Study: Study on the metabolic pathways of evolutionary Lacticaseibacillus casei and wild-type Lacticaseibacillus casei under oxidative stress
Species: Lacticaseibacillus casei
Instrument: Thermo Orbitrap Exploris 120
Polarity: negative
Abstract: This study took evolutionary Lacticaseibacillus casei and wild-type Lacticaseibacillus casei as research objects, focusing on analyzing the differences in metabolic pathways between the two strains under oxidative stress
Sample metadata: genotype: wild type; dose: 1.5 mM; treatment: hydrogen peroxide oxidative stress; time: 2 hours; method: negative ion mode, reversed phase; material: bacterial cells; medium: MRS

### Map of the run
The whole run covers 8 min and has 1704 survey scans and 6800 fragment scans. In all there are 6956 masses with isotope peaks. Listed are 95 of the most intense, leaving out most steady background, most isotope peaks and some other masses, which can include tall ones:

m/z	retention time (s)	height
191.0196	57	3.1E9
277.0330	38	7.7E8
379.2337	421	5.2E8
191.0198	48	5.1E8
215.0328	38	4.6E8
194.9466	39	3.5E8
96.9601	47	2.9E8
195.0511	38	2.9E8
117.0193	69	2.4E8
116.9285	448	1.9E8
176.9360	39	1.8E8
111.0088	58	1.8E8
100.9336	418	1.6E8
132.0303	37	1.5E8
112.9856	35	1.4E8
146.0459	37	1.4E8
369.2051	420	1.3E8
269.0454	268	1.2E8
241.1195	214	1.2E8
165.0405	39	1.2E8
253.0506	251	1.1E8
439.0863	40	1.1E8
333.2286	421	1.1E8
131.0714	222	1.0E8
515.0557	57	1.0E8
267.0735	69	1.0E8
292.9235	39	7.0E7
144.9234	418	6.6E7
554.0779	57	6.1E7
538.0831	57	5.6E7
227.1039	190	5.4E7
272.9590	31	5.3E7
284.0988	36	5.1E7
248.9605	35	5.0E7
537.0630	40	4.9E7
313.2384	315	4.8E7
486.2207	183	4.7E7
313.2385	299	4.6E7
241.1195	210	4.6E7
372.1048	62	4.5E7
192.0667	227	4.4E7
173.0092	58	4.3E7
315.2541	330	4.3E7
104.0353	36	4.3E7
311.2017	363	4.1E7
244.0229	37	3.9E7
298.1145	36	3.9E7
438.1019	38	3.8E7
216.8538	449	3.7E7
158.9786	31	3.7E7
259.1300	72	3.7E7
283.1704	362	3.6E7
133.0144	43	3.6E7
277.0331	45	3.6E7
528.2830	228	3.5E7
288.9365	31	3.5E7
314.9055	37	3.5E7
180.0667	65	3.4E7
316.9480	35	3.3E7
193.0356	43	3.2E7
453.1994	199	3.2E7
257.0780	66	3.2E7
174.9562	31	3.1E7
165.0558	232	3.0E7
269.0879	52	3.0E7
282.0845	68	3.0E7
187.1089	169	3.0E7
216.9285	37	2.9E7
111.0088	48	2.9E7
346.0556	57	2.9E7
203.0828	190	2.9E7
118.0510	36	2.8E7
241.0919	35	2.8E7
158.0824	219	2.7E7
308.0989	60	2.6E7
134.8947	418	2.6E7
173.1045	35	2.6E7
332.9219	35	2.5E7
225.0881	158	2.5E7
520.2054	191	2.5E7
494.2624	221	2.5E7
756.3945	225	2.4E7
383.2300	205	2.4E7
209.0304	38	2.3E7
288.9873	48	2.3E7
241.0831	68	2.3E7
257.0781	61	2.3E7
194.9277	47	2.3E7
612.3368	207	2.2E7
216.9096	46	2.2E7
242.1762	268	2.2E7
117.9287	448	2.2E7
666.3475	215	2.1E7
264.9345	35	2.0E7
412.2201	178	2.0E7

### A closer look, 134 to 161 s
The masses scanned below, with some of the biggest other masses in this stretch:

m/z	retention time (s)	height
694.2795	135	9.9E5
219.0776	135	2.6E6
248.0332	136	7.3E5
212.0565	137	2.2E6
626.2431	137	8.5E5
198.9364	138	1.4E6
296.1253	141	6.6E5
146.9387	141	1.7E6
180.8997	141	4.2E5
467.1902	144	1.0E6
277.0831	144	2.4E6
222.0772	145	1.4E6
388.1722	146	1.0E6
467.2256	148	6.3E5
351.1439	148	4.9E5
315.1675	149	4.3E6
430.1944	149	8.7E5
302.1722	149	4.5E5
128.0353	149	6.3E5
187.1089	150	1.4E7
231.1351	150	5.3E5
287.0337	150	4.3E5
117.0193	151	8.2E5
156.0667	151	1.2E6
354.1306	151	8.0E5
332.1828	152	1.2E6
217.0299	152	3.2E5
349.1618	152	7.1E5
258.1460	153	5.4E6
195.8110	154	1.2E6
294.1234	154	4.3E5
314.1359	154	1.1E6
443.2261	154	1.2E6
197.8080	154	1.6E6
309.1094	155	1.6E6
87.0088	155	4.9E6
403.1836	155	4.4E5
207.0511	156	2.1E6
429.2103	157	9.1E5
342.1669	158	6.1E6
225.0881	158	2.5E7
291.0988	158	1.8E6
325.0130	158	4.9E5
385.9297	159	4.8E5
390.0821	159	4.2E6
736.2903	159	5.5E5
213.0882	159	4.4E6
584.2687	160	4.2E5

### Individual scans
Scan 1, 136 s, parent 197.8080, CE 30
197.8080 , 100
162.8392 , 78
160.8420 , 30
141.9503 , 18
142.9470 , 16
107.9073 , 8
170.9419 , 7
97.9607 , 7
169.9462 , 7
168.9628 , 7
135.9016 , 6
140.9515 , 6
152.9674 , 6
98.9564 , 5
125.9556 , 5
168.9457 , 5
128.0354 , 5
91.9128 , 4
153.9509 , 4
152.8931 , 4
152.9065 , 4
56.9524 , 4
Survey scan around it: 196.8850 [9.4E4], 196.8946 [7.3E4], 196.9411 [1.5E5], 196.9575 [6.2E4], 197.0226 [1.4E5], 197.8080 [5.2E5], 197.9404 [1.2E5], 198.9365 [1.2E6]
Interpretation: Reads as inorganic or metal-containing ion. (p = 0.80)

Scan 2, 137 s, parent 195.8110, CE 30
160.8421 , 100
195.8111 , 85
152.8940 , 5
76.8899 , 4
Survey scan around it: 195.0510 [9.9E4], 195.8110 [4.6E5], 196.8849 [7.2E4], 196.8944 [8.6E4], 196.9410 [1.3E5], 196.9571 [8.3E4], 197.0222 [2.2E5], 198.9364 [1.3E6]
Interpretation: Reads as inorganic or metal-containing ion. This scan alone may not settle the call. (p = 0.77)

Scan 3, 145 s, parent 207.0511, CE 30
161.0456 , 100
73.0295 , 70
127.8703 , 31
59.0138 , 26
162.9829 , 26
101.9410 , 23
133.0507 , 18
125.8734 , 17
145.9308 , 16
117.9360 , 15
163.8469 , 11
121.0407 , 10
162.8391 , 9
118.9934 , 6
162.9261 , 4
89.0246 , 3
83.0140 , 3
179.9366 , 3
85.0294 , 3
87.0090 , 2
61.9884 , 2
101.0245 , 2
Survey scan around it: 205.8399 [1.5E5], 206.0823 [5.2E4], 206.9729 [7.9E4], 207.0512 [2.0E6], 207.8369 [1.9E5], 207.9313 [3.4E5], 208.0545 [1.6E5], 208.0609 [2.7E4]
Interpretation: Composition C7H11O7-; not identified further. (p = 1.00).
Annotated peaks:
161.0456 C6H9O5- (loss of CH2O2)
133.0507 C5H9O4- (loss of C2H2O3)
73.0295 C3H5O2-
59.0138 C2H3O2-

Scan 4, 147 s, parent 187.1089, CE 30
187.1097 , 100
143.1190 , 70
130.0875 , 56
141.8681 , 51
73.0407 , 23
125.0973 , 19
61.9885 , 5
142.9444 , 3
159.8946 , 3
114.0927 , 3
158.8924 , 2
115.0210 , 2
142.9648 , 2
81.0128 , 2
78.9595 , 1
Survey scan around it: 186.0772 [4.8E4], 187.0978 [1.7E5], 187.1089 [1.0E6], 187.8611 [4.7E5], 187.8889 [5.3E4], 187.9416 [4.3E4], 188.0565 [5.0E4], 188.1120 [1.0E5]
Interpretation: Composition C8H15N2O3-; not identified further. (p = 1.00). Class: Carboxylic acids and derivatives. Possibly formed in the source.
Annotated peaks:
187.1097 C8H15N2O3- precursor
143.1190 C7H15N2O- (loss of CO2)
130.0875 C6H12NO2- (loss of C2H3NO)
73.0407 C2H5N2O-

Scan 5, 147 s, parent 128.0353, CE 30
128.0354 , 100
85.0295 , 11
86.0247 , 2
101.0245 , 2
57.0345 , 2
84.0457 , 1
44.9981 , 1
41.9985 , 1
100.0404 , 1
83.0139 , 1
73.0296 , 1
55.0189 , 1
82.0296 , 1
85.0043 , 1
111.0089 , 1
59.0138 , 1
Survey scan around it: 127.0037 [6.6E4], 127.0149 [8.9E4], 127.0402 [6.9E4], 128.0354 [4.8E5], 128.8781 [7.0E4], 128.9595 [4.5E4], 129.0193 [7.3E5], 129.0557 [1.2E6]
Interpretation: Composition C5H6NO3-; not identified further. Possibly formed in the source. (p = 1.00).
Annotated peaks:
128.0354 C5H6NO3- precursor
111.0089 C5H3O3- (loss of NH3)
101.0245 C4H5O3- (loss of HCN)
100.0404 C4H6NO2- (loss of CO)
86.0247 C3H4NO2- (loss of C2H2O)
85.0295 C4H5O2- (loss of HNCO)
84.0457 C4H6NO- (loss of CO2)
83.0139 C4H3O2- (loss of CH3NO)
82.0296 C4H4NO- (loss of CH2O2)
73.0296 C3H5O2- (loss of C2HNO)
59.0138 C2H3O2- (loss of C3H3NO)
57.0345 C3H5O- (loss of C2HNO2)
55.0189 C3H3O- (loss of C2H3NO2)
44.9981 CHO2- (loss of C4H5NO)
41.9985 CNO- (loss of C4H6O2)

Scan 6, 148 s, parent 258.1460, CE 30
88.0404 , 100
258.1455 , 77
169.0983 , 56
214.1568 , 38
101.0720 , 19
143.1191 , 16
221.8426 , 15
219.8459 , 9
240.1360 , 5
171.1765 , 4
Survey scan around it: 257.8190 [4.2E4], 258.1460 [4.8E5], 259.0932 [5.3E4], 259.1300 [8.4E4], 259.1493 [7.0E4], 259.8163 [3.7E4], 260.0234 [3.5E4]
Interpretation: Composition C11H20N3O4-; not identified further. (p = 1.00).
Annotated peaks:
258.1455 C11H20N3O4- precursor
240.1360 C11H18N3O3- (loss of H2O)
214.1568 C10H20N3O2- (loss of CO2)
169.0983 C8H13N2O2- (loss of C3H7NO2)
143.1191 C7H15N2O-
101.0720 C4H9N2O-
88.0404 C3H6NO2-

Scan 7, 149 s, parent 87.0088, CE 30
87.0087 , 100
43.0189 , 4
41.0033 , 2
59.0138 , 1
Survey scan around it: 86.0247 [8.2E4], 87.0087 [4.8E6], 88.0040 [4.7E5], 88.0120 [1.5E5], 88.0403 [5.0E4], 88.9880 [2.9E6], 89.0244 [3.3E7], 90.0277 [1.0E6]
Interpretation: Composition C3H3O3-; not identified further. (p = 1.00).
Annotated peaks:
87.0087 C3H3O3- precursor
59.0138 C2H3O2- (loss of CO)
43.0189 C2H3O- (loss of CO2)
41.0033 C2HO- (loss of CH2O2)

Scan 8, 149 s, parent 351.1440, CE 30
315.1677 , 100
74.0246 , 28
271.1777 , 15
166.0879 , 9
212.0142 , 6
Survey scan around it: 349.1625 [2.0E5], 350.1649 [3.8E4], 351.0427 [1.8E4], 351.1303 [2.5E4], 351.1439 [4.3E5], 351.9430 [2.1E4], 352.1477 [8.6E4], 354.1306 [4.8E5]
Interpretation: Ion C13H24ClN4O5-, likely [M+Cl]- of C13H24N4O5; structure open. (p = 0.97). Class: Polypeptides.
Annotated peaks:
315.1677 C13H23N4O5- (loss of HCl)
271.1777 C12H23N4O3- (loss of CHClO2)
166.0879 C9H12NO2-
74.0246 C2H4NO2-

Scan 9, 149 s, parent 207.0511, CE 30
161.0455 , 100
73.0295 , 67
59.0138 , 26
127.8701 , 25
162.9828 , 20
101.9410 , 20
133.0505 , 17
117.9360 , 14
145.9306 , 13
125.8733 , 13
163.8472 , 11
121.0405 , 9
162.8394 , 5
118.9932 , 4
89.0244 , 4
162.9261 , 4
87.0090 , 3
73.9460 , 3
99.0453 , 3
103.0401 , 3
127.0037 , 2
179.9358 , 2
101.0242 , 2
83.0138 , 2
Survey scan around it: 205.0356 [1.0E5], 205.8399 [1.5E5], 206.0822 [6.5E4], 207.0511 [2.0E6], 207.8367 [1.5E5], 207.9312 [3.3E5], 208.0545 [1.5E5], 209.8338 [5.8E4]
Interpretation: Composition C7H11O7-; not identified further. (p = 1.00).
Annotated peaks:
161.0455 C6H9O5- (loss of CH2O2)
133.0505 C5H9O4- (loss of C2H2O3)
73.0295 C3H5O2-
59.0138 C2H3O2-

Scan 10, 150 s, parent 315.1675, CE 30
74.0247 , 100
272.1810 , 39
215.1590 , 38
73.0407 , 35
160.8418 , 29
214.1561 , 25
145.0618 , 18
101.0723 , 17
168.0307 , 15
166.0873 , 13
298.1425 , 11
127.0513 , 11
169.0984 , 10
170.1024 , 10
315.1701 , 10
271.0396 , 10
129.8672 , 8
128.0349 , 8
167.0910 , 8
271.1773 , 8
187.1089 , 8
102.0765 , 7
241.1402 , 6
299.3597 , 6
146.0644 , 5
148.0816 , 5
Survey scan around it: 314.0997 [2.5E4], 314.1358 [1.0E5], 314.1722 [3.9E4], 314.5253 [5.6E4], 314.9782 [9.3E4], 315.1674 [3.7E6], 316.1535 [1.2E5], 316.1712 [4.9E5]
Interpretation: Comes out with scan 8, and the two masses fit one molecule, C13H24N4O5, as [M+Cl]- there and [M-H]- here. That would make the ion C13H23N4O5-.
Annotated peaks:
315.1701 C13H23N4O5- precursor
271.1773 C12H23N4O3- (loss of CO2)
214.1561 C10H20N3O2-
187.1089 C8H15N2O3-
169.0984 C8H13N2O2-
168.0307 C7H6NO4-
166.0873 C9H12NO2-
145.0618 C5H9N2O3-
128.0349 C5H6NO3-
127.0513 C5H7N2O2-
101.0723 C4H9N2O-
74.0247 C2H4NO2-
73.0407 C2H5N2O-

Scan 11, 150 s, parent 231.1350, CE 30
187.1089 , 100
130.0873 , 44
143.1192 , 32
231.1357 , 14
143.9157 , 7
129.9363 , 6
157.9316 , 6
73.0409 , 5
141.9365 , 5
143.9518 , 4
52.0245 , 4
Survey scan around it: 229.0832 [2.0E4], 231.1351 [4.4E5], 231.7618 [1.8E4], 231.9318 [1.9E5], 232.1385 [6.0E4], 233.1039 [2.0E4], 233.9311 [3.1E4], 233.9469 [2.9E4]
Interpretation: Ion C10H19N2O4-, likely [M-H]- of C10H20N2O4; structure open. (p = 0.99). Class: Carboxylic acids and derivatives.
Annotated peaks:
231.1357 C10H19N2O4- precursor
187.1089 C8H15N2O3- (loss of C2H4O)
143.1192 C7H15N2O- (loss of C3H4O3)
130.0873 C6H12NO2-
73.0409 C2H5N2O-

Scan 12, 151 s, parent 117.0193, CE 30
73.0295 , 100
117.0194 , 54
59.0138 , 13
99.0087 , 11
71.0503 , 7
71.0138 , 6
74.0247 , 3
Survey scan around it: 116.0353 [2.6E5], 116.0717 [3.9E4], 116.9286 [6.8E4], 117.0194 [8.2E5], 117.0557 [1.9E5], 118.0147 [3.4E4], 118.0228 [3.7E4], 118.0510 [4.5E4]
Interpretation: Composition C4H5O4-; not identified further. (p = 1.00).
Annotated peaks:
117.0194 C4H5O4- precursor
99.0087 C4H3O3- (loss of H2O)
73.0295 C3H5O2- (loss of CO2)
71.0138 C3H3O2- (loss of CH2O2)
59.0138 C2H3O2- (loss of C2H2O2)

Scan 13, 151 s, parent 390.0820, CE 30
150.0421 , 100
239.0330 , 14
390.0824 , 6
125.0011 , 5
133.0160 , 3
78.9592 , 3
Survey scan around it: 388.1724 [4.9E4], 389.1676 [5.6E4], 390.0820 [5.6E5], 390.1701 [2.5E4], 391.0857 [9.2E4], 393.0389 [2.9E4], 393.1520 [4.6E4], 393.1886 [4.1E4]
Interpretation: Ion C12H17N5O8P-, likely [M-H]- of C12H18N5O8P; structure open. (p = 0.99). Class: Purine nucleotides.
Structure candidates for C12H18N5O8P [M-H]-, most likely first:
CCOP(=O)(O)OC1C(CO)OC(n2cnc3c(=O)[nH]c(N)nc32)C1O, p=15%
something else, p=85%
Annotated peaks:
390.0824 C12H17N5O8P- precursor
239.0330 C7H12O7P-
150.0421 C5H4N5O-
125.0011 C2H6O4P-

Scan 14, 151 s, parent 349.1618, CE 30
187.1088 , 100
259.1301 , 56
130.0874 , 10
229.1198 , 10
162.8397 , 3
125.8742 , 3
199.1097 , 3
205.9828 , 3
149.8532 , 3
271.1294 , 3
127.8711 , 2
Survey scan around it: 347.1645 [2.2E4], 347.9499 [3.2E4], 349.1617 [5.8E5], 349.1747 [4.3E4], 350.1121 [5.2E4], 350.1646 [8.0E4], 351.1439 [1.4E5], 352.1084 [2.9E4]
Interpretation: Composition C14H25N2O8-; not identified further. (p = 1.00). Class: Carboxylic acids and derivatives.
Annotated peaks:
259.1301 C11H19N2O5- (loss of C3H6O3)
229.1198 C10H17N2O4-
187.1088 C8H15N2O3-
130.0874 C6H12NO2-

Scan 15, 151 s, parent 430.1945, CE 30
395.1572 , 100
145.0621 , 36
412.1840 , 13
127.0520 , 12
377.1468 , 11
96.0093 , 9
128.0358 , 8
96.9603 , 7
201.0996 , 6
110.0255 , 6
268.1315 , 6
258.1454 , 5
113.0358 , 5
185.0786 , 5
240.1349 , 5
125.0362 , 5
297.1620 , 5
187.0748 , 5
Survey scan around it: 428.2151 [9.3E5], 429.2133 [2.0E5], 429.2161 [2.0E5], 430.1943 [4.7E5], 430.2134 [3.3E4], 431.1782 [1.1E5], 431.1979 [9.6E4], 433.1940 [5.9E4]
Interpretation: Ion C17H28N5O8-, likely [M-H]- of C17H29N5O8; structure open. (p = 0.99). Class: Polypeptides.
Annotated peaks:
412.1840 C17H26N5O7- (loss of H2O)
395.1572 C17H23N4O7- (loss of H2O + NH3)
377.1468 C17H21N4O6- (loss of 2 H2O + NH3)
258.1454 C11H20N3O4-
240.1349 C11H18N3O3-
201.0996 C7H13N4O3-
185.0786 C4H13N2O6-
145.0621 C5H9N2O3-
128.0358 C5H6NO3-
127.0520 C5H7N2O2-
125.0362 C5H5N2O2-
113.0358 C4H5N2O2-
110.0255 C5H4NO2-
96.0093 C4H2NO2-

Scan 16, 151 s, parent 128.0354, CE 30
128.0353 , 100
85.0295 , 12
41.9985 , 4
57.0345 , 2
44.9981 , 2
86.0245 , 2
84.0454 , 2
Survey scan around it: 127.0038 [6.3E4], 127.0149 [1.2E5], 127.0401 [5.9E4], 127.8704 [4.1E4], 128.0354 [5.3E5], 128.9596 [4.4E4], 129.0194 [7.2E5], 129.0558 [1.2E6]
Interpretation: Composition C5H6NO3-; not identified further. Possibly formed in the source. (p = 1.00).
Annotated peaks:
128.0353 C5H6NO3- precursor
86.0245 C3H4NO2- (loss of C2H2O)
85.0295 C4H5O2- (loss of HNCO)
84.0454 C4H6NO- (loss of CO2)
57.0345 C3H5O- (loss of C2HNO2)
44.9981 CHO2- (loss of C4H5NO)
41.9985 CNO- (loss of C4H6O2)

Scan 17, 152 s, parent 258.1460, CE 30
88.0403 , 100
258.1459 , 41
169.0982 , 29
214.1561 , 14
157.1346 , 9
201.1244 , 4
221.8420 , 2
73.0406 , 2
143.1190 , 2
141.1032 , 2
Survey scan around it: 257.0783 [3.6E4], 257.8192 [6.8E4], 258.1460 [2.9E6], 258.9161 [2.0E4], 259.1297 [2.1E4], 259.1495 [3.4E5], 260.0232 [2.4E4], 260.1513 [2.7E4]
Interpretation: Composition C11H20N3O4-; not identified further. (p = 1.00).
Annotated peaks:
258.1459 C11H20N3O4- precursor
214.1561 C10H20N3O2- (loss of CO2)
169.0982 C8H13N2O2- (loss of C3H7NO2)
157.1346 C8H17N2O-
88.0403 C3H6NO2-

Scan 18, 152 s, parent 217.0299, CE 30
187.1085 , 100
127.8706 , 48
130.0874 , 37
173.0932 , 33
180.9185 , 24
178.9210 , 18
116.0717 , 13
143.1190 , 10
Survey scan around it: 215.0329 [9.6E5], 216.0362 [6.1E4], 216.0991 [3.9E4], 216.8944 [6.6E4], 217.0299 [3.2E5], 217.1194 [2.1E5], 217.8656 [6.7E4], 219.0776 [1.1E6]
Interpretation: Not annotated.

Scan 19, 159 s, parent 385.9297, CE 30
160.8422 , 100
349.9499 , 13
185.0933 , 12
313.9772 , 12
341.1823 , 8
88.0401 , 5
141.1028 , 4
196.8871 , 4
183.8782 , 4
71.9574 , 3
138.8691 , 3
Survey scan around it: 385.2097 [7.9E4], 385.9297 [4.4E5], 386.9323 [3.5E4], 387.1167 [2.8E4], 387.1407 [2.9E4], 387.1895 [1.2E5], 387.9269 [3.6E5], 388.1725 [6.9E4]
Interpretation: Reads as inorganic or metal-containing ion. (p = 0.80)

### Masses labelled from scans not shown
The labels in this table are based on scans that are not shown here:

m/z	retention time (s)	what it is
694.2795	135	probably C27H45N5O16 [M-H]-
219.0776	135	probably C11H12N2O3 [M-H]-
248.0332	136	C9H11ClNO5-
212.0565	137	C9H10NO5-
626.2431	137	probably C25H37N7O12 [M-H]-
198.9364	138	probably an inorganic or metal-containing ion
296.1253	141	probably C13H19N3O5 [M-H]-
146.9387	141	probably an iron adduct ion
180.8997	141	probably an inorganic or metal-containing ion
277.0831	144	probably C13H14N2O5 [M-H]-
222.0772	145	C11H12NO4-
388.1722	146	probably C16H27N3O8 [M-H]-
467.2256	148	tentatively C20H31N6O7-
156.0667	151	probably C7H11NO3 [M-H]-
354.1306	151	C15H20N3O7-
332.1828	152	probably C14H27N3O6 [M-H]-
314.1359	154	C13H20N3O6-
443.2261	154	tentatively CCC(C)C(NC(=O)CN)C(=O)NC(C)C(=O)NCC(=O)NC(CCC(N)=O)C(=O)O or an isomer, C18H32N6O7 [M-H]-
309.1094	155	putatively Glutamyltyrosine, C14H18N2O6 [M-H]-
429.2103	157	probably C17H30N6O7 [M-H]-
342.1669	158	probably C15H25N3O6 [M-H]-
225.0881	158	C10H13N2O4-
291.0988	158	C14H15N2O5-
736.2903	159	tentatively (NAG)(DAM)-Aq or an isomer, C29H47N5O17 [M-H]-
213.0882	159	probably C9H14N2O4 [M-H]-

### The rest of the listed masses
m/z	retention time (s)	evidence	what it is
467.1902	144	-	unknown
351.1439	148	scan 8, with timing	probably [M+Cl]- of the molecule that gives 315.1675 (C13H24N4O5)
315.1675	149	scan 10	probably C13H24N4O5 [M-H]-
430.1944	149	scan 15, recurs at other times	probably C17H29N5O8 [M-H]- (perhaps background, or a peak's tail)
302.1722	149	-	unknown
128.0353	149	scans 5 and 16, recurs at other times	C5H6NO3- (perhaps background, or a peak's tail)
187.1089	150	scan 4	C8H15N2O3-
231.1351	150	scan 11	probably C10H20N2O4 [M-H]-
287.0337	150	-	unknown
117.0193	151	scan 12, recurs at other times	C4H5O4- (perhaps background, or a peak's tail)
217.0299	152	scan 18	unknown
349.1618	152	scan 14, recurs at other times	C14H25N2O8- (perhaps background, or a peak's tail)
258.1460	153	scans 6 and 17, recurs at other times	C11H20N3O4- (perhaps background, or a peak's tail)
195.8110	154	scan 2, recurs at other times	probably an inorganic or metal-containing ion (perhaps background, or a peak's tail)
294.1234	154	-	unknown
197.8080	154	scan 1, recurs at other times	probably an inorganic or metal-containing ion (perhaps background, or a peak's tail)
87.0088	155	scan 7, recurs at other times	C3H3O3- (perhaps background, or a peak's tail)
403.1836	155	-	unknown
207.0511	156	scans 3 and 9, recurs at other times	C7H11O7- (perhaps background, or a peak's tail)
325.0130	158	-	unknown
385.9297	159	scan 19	probably an inorganic or metal-containing ion
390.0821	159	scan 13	probably C12H18N5O8P [M-H]-
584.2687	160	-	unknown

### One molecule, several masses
- At 149 s, 2 masses probably come from one molecule, C13H24N4O5: 315.1675 [M-H]- and 351.1439 [M+Cl]-.